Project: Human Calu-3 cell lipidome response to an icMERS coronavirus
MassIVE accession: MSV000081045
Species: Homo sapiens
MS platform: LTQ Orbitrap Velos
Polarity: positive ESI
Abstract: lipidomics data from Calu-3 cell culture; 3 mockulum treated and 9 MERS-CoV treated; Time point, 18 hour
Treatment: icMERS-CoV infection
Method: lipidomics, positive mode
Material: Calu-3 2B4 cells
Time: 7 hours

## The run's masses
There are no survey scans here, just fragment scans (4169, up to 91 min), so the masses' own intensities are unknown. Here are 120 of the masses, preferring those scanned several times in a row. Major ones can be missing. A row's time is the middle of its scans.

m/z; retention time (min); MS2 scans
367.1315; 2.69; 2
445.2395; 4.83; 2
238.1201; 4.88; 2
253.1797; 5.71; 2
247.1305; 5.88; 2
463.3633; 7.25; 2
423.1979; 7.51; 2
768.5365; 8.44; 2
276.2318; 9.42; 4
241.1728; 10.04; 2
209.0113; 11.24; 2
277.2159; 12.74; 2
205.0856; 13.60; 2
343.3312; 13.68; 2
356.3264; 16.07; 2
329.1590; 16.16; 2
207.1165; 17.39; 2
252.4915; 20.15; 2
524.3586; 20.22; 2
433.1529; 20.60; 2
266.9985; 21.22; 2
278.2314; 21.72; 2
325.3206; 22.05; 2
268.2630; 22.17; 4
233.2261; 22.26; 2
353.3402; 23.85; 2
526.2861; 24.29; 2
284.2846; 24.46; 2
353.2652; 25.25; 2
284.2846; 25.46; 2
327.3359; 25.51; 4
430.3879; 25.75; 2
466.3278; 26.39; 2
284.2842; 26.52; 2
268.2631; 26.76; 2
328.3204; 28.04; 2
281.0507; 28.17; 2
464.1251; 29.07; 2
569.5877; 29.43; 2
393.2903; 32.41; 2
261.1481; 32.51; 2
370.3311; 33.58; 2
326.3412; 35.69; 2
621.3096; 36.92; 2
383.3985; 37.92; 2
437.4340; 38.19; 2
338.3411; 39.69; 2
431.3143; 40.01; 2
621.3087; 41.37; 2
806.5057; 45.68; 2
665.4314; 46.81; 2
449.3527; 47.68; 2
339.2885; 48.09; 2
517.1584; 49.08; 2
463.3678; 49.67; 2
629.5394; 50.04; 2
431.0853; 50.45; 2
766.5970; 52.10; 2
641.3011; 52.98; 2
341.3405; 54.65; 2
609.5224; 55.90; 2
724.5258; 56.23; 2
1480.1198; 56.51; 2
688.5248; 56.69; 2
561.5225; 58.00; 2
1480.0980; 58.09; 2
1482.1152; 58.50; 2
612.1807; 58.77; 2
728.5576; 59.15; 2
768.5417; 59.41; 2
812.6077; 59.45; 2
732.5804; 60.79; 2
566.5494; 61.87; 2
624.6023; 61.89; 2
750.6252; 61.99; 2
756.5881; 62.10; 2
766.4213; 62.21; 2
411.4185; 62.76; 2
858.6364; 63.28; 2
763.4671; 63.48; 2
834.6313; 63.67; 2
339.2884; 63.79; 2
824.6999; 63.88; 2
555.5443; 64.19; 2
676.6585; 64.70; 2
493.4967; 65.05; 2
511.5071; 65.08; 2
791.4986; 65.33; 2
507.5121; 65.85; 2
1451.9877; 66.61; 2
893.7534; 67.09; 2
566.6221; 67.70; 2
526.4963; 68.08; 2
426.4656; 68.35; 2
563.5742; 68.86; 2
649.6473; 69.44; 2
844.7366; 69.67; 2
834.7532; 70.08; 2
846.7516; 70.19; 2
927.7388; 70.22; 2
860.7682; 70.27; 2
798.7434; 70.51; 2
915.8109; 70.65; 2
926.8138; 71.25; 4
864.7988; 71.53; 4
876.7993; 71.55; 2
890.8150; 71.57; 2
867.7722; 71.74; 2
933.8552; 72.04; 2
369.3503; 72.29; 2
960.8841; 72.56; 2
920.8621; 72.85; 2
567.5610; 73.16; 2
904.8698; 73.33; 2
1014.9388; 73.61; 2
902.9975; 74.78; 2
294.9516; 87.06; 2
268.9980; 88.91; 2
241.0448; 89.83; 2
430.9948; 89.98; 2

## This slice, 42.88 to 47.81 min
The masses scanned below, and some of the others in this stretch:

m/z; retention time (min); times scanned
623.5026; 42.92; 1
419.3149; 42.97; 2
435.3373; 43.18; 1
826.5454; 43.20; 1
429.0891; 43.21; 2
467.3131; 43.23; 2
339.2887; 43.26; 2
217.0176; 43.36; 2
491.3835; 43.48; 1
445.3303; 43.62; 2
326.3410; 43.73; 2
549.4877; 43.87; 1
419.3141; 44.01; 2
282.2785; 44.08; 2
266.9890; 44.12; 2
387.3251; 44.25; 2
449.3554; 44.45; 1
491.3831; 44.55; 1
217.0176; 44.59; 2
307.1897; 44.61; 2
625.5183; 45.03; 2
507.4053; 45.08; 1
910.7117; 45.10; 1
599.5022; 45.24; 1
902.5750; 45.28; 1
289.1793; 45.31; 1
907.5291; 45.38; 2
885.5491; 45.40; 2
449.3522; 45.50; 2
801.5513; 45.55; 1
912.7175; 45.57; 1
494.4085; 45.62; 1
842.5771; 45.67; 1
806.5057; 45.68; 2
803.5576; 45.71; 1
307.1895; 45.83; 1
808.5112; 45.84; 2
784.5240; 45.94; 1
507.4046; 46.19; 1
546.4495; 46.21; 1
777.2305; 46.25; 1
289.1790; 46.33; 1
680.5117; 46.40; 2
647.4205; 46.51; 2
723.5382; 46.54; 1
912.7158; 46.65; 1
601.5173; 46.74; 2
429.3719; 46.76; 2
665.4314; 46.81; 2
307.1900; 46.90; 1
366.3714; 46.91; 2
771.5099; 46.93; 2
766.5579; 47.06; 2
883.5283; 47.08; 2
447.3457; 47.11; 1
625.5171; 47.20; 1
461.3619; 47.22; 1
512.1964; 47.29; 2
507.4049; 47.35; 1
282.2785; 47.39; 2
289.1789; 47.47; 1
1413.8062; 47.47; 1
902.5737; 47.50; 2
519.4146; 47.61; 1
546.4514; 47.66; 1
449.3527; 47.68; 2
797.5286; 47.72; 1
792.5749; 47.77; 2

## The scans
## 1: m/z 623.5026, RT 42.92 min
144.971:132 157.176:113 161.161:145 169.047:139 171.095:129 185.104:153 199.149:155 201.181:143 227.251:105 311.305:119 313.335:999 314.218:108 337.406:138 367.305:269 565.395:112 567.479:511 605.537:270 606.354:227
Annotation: The ion is C41H67O4+. A better scan would help confirm this.

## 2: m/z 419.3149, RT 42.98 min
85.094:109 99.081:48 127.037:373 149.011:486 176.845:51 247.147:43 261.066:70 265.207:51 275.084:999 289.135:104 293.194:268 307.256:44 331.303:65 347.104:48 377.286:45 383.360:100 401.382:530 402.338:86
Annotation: The ion is C26H43O4+. A better scan would help confirm this. Some main peaks are unassigned, so the spectrum may be mixed.

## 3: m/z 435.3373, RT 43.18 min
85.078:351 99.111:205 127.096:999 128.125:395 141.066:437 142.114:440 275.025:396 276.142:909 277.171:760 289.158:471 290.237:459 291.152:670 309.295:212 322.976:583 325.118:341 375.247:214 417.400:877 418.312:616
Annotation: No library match. Formula: undetermined. Precursor loses NH3 to 418.312. Small ions: 141.066 C6H9N2O2+.

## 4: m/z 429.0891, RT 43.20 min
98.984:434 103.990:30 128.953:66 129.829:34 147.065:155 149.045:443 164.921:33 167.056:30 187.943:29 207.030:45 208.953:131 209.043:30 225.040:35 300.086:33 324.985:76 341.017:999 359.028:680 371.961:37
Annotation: Reads as siloxane background ion. Confidence 0.95.

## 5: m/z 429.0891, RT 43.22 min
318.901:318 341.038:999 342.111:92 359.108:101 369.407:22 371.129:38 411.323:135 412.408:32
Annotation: Reads as siloxane background ion. A better scan would help confirm this. Confidence 0.93.

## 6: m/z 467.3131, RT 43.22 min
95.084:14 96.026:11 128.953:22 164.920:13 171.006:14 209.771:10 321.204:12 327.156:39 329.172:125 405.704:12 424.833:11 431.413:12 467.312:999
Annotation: Tentative composition C28H44NaO4+. Another ion of the same compound would help confirm this. Confidence 0.72.
Annotated peaks: 467.312 = C28H44NaO4+ precursor; 329.172 = C18H26NaO4+; 327.156 = C18H24NaO4+

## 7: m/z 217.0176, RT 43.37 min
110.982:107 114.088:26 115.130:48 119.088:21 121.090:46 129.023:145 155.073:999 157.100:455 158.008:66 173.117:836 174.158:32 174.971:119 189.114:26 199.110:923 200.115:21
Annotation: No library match. Formula: undetermined. Precursor loses C3H6 to 174.971.

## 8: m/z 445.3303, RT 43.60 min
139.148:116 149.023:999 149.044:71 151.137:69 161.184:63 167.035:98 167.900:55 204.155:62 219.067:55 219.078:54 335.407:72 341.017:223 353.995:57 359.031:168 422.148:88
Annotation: Tentative composition C28H45O4+. A better scan would help confirm this. Confidence 0.83.
Annotated peaks: 149.023 = C8H5O3+; 139.148 = C10H19+

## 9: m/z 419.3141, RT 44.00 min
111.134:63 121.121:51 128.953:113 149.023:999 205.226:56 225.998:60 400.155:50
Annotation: C26H43O4+; most likely C26H42O4 as [M+H]+. No structure assigned. Confidence 0.70. Likely class: Benzene and substituted derivatives.
Annotated peaks: 149.023 = C8H5O3+
Structure candidates for C26H42O4 [M+H]+, most likely first: Diisononyl phthalate, CC(C)CCCCCCOC(=O)c1ccccc1C(=O)OCCCCCCC(C)C, p=18%; Octyl decyl phthalate, CCCCCCCCCCOC(=O)c1ccccc1C(=O)OCCCCCCCC, p=5%; 2-O-(5-methylhexyl) 1-O-undecyl benzene-1,2-dicarboxylate, CCCCCCCCCCCOC(=O)c1ccccc1C(=O)OCCCCC(C)C, p=3%; something else, p=74%

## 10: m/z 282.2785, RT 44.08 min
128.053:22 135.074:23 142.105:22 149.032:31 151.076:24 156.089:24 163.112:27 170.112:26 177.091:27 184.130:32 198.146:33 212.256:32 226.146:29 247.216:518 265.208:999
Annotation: Tentative composition C18H36NO+. A better scan would help confirm this. Some main peaks are unassigned, so the spectrum may be mixed.

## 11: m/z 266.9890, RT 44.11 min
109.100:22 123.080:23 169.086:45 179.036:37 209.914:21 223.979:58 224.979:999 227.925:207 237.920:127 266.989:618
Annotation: Reads as inorganic or metal-containing ion. Confidence 0.80.

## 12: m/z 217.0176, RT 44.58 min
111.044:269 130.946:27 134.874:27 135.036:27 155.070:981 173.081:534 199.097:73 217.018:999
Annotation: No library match. Formula: undetermined. Small ions: 111.044 C6H7O2+.

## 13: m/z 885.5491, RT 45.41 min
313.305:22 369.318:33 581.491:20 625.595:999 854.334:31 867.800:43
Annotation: Tentative composition C47H82O13P+. A better scan would help confirm this.

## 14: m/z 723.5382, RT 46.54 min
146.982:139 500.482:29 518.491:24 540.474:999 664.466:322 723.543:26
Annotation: Tentatively the lipid SM 34:2;O2 (C39H77N2O6P, [M+Na]+). Confidence 0.54.
Annotated peaks: 723.543 = C39H77N2NaO6P+ precursor; 664.466 = C36H68NNaO6P+ loss of C3H9N; 146.982 = C2H5NaO4P+

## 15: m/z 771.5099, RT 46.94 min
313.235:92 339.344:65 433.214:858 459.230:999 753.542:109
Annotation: Tentative composition C40H77NaO10P+. A better scan would help confirm this.

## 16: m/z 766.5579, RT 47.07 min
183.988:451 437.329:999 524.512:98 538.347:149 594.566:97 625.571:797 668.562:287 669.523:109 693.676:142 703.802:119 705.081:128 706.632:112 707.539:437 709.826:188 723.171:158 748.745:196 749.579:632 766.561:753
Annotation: Tentative composition C40H81NO10P+. A better scan would help confirm this.

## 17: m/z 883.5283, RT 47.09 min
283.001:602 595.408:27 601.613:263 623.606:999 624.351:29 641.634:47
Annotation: The ion is C45H81NaO13P+. A better scan would help confirm this.

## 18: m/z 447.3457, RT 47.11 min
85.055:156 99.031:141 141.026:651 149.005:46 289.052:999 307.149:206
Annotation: Tentative composition C28H47O4+. A better scan would help confirm this. Some main peaks are unassigned, so the spectrum may be mixed.

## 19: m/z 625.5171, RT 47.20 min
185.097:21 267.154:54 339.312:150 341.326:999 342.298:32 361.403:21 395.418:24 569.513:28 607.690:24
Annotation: Tentative composition C41H69O4+. A better scan would help confirm this. Some main peaks are unassigned, so the spectrum may be mixed.

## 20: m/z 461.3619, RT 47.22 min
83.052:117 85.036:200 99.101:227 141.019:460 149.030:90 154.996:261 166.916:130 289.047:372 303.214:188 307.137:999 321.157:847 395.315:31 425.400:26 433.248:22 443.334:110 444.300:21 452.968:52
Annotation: Tentative composition C29H49O4+. A better scan would help confirm this. Some main peaks are unassigned, so the spectrum may be mixed.

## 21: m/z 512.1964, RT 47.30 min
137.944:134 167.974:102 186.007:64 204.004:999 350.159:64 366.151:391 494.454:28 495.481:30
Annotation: [M+H-H2O]+ of C20H35NO15; a weak lead is globo-H, CC(=O)NC1C(O)OC(CO)C(O)C1OC1OC(CO)C(O)C(O)C1OC1OC(C)C(O)C(O)C1O or something close to it. Confidence 0.52. Likely class: Organooxygen compounds. A better scan would help confirm this.
Annotated peaks: 350.159 = C18H24NO6+
Structure candidates for C20H35NO15 [M+H-H2O]+, most likely first: globo-H, CC(=O)NC1C(O)OC(CO)C(O)C1OC1OC(CO)C(O)C(O)C1OC1OC(C)C(O)C(O)C1O, p=28%; Glycan Le-X Trisaccharide, CC(=O)NC1C(O)OC(CO)C(OC2OC(CO)C(O)C(O)C2O)C1OC1OC(C)C(O)C(O)C1O, p=7%; Glycan Le-A Trisaccharide, CC(=O)NC1C(O)OC(CO)C(OC2OC(C)C(O)C(O)C2O)C1OC1OC(CO)C(O)C(O)C1O, p=5%; something else, p=60%

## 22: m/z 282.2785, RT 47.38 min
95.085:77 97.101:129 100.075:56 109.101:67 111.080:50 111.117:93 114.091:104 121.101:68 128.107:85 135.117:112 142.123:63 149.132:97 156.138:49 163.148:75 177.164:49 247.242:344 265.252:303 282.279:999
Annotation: Tentatively the lipid FA 18:1 amide (C18H35NO, [M+H]+). Confidence 0.61.
Annotated peaks: 282.279 = C18H36NO+ precursor; 265.252 = C18H33O+ loss of NH3; 247.242 = C18H31+ loss of H2O + NH3; 156.138 = C9H18NO+; 149.132 = C11H17+; 142.123 = C8H16NO+; 135.117 = C10H15+; 128.107 = C7H14NO+; 121.101 = C9H13+; 114.091 = C6H12NO+; 111.117 = C8H15+; 111.080 = C7H11O+; 109.101 = C8H13+; 100.075 = C5H10NO+; 97.101 = C7H13+; 95.085 = C7H11+

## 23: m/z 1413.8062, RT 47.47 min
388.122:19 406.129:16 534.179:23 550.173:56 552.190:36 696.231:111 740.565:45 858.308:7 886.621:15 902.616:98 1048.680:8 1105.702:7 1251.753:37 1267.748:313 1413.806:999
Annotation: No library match. Formula: undetermined. Precursor loses C6H10O4 to 1267.748, C6H10O5 to 1251.753.

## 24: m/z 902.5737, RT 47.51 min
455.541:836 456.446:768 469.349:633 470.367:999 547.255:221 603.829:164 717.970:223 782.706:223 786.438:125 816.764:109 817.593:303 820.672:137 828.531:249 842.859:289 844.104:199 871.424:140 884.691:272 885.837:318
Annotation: Tentative composition C47H85NO13P+. A better scan would help confirm this.

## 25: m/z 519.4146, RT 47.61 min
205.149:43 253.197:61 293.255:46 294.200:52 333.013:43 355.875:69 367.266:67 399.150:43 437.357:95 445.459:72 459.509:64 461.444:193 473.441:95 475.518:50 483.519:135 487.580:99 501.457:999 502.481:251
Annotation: Tentative composition C31H55N2O4+. A better scan would help confirm this.

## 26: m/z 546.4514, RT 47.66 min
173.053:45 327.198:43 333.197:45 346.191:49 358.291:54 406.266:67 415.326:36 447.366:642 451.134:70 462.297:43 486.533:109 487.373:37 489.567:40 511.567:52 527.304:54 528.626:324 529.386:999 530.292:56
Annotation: Tentative composition C34H60NO4+. A better scan would help confirm this.

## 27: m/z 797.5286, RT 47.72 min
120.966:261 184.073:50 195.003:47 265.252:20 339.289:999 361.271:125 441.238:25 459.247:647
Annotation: Tentative composition C42H79NaO10P+.
Annotated peaks: 459.247 = C21H41NaO7P+; 361.271 = C21H38NaO3+; 339.289 = C21H39O3+; 195.003 = C3H9NaO6P+

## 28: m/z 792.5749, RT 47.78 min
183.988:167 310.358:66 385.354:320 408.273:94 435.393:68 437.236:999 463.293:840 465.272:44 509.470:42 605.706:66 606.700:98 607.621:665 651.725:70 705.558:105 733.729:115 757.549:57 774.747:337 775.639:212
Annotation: Tentative composition C42H83NO10P+. A better scan would help confirm this.

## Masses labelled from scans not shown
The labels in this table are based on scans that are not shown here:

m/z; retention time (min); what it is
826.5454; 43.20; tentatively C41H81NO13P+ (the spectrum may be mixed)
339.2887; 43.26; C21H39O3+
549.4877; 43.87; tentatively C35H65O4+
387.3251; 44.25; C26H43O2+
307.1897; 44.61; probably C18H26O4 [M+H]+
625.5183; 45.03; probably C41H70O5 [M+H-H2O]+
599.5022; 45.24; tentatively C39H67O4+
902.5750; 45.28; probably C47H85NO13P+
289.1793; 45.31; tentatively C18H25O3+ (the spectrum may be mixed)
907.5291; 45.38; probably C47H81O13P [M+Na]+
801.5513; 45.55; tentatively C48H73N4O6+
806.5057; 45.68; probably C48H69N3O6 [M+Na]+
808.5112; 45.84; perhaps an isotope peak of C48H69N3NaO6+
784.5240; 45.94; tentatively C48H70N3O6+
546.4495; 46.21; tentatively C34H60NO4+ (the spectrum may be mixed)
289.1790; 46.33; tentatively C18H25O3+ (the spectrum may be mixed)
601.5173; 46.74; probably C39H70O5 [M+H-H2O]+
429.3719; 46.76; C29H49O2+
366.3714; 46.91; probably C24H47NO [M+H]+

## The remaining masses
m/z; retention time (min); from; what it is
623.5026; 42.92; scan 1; probably C41H67O4+
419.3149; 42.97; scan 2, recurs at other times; probably C26H43O4+ (the spectrum may be mixed) (perhaps background, or a peak's tail)
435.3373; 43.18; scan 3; no label
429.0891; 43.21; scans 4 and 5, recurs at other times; probably a siloxane background ion (perhaps background, or a peak's tail)
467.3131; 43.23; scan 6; tentatively C28H44NaO4+
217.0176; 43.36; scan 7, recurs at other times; no label (perhaps background, or a peak's tail)
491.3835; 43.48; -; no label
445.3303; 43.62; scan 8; tentatively C28H45O4+
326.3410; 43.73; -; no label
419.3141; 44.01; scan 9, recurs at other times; probably C26H42O4 [M+H]+ (perhaps background, or a peak's tail)
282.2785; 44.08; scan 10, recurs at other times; tentatively C18H36NO+ (the spectrum may be mixed) (perhaps background, or a peak's tail)
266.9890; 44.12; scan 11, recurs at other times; probably an inorganic or metal-containing ion (perhaps background, or a peak's tail)
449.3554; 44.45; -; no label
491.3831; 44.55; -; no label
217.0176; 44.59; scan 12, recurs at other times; no label (perhaps background, or a peak's tail)
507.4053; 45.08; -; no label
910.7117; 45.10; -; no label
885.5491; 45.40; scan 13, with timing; probably [M+H]+ of the molecule that gives 907.5291 (C47H81O13P)
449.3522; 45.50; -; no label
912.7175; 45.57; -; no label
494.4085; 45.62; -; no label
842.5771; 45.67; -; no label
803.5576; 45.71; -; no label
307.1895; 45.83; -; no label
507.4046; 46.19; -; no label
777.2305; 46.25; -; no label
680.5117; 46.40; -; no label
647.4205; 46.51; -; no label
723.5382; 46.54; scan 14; tentatively SM 34:2;O2, C39H77N2O6P [M+Na]+
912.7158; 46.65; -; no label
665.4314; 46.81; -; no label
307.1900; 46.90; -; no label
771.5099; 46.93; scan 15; tentatively C40H77NaO10P+
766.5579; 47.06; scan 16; tentatively C40H81NO10P+
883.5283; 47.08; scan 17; probably C45H81NaO13P+
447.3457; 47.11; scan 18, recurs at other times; tentatively C28H47O4+ (the spectrum may be mixed) (perhaps background, or a peak's tail)
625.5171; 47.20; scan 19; tentatively C41H69O4+ (the spectrum may be mixed)
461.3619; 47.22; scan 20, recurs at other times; tentatively C29H49O4+ (the spectrum may be mixed) (perhaps background, or a peak's tail)
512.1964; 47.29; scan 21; tentatively globo-H or an isomer, C20H35NO15 [M+H-H2O]+
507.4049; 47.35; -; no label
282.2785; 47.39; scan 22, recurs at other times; tentatively FA 18:1 amide, C18H35NO [M+H]+, usually a lab contaminant (perhaps background, or a peak's tail)
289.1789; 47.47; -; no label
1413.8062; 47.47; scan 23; no label
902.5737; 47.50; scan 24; tentatively C47H85NO13P+
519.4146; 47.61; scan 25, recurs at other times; tentatively C31H55N2O4+ (perhaps background, or a peak's tail)
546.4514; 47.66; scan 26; tentatively C34H60NO4+
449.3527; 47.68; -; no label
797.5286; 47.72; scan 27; tentatively C42H79NaO10P+
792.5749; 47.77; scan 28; tentatively C42H83NO10P+

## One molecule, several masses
- At 45.38 min, 2 masses probably come from one molecule, C47H81O13P: 907.5291 [M+Na]+ and 885.5491 [M+H]+.